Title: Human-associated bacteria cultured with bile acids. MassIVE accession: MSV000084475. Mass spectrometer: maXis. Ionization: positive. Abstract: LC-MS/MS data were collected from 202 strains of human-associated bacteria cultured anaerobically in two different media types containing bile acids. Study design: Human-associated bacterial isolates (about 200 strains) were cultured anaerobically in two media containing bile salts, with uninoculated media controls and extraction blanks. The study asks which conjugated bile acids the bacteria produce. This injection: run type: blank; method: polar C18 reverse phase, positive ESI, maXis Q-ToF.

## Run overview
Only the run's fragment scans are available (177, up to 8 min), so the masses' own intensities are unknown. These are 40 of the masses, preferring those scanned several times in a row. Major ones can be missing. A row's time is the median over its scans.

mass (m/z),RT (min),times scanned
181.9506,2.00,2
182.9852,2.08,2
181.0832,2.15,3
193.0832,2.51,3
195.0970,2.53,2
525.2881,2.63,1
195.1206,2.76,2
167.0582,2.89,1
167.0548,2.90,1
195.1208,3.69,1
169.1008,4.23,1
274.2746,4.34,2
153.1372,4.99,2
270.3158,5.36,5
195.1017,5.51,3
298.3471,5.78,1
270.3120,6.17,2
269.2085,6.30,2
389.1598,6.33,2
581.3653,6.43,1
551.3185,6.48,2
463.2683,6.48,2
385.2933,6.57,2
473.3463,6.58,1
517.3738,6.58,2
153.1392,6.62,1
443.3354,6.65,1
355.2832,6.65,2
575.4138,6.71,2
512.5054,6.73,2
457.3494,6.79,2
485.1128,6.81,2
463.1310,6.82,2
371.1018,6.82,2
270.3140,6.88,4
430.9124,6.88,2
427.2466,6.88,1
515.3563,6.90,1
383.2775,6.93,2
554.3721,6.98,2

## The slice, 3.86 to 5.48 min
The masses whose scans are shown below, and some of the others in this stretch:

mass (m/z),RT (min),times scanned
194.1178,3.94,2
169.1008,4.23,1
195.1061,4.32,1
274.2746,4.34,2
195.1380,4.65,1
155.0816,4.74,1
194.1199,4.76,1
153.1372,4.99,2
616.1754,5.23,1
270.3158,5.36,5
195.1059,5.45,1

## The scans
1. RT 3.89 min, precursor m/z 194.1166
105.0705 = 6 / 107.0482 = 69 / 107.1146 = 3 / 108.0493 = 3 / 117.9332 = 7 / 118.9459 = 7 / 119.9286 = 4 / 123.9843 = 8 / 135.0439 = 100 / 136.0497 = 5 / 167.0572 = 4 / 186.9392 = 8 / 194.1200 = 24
Ion formula C11H16NO2+; adduct and structure open. This scan alone may not settle the call. Confidence 0.94.
Candidates for C11H16NO2 [M]+, with the chance of each:
- (4-carboxyphenyl)methyl-trimethylazanium, C[N+](C)(C)Cc1ccc(C(=O)O)cc1, p=0.22
- other, p=0.78
Assigned peaks:
- 105.0705: C8H9+ loss of C3H7NO2
- 107.0482: C7H7O+ loss of C4H9NO
- 135.0439: C8H7O2+ loss of C3H9N

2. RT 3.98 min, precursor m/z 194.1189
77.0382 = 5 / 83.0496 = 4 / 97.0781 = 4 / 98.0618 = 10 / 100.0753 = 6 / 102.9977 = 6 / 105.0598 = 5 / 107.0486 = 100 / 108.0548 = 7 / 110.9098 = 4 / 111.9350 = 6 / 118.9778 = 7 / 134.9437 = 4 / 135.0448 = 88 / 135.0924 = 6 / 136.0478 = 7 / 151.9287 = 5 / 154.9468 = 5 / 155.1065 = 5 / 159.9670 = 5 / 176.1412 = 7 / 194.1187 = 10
Ion formula C11H16NO2+; adduct and structure open. This scan alone may not settle the call. Confidence 0.96.
Assigned peaks:
- 77.0382: C6H5+
- 83.0496: C5H7O+
- 100.0753: C5H10NO+ loss of C6H6O
- 107.0486: C7H7O+ loss of C4H9NO
- 135.0448: C8H7O2+ loss of C3H9N
- 155.1065: C9H15O2+ loss of C2HN
- 194.1187: C11H16NO2+ (precursor)

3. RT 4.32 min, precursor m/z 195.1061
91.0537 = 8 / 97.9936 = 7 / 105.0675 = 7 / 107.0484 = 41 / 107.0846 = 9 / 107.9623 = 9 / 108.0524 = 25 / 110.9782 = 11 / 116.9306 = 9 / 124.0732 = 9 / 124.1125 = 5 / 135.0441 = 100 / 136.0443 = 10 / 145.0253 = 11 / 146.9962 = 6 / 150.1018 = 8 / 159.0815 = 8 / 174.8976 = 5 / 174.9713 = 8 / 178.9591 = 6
No formula scored well. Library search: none.

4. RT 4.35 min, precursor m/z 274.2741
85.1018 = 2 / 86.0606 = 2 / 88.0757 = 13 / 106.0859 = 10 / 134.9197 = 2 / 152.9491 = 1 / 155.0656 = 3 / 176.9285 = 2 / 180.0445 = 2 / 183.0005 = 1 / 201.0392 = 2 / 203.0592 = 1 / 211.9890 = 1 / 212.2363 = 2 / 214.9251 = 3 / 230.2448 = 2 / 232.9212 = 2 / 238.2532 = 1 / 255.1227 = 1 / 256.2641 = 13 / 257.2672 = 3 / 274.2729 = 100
C16H36NO2+; most likely C16H35NO2 as [M+H]+. No structure assigned. Confidence 0.90.
Candidates, with the chance of each:
- Lauryldiethanolamine, CCCCCCCCCCCCN(CCO)CCO as [M+H]+, p=0.25
- Palmitic acid, CCCCCCCCCCCCCCCC(=O)O as [M+NH4]+, p=0.10
- other, p=0.65
Assigned peaks:
- 85.1018: C6H13+
- 86.0606: C4H8NO+
- 88.0757: C4H10NO+
- 106.0859: C4H12NO2+
- 212.2363: C14H30N+ loss of C2H6O2
- 238.2532: C16H32N+ loss of 2 H2O
- 256.2641: C16H34NO+ loss of H2O
- 274.2729: C16H36NO2+ (precursor)

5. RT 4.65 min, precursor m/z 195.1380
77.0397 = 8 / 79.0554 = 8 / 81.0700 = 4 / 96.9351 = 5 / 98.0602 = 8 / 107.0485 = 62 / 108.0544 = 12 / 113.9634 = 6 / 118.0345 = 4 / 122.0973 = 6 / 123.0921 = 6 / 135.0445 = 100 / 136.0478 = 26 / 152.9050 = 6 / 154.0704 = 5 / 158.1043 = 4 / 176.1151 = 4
Best ion formula, uncertain: C12H19O2+. This scan alone may not settle the call. Some main peaks are unassigned, so the spectrum may be mixed.

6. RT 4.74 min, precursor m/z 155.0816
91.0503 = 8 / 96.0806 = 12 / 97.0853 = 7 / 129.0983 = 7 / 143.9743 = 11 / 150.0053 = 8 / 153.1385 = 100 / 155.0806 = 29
Best ion formula, uncertain: C7H11N2O2+. This scan alone may not settle the call. Some main peaks are unassigned, so the spectrum may be mixed.

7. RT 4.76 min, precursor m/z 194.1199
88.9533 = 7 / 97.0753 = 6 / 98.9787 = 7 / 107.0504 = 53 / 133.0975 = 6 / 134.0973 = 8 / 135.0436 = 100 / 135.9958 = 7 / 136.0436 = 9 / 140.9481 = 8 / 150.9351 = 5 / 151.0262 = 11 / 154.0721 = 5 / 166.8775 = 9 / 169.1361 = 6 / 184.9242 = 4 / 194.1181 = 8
Low-mass fragments fit 134.0973 C9H12N+. No formula scored well. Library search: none.

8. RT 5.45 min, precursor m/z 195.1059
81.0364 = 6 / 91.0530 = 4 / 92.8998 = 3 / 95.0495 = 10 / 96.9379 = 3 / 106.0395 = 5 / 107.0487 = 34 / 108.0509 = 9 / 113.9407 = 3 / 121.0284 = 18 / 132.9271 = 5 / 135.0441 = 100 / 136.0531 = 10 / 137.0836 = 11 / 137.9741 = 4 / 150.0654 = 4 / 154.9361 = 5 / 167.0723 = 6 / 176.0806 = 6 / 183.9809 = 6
No formula scored well. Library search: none.

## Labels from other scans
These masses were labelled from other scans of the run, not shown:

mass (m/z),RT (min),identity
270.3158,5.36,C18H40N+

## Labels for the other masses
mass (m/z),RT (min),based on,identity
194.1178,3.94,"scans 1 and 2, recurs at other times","probably C11H16NO2+ (perhaps background, or a peak's tail)"
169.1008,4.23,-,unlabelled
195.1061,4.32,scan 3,unlabelled
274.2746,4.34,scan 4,probably C16H35NO2 [M+H]+
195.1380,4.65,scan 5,tentatively C12H19O2+ (the spectrum may be mixed)
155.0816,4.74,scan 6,tentatively C7H11N2O2+ (the spectrum may be mixed)
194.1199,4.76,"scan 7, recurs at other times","unlabelled (perhaps background, or a peak's tail)"
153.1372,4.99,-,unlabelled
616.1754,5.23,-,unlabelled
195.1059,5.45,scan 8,unlabelled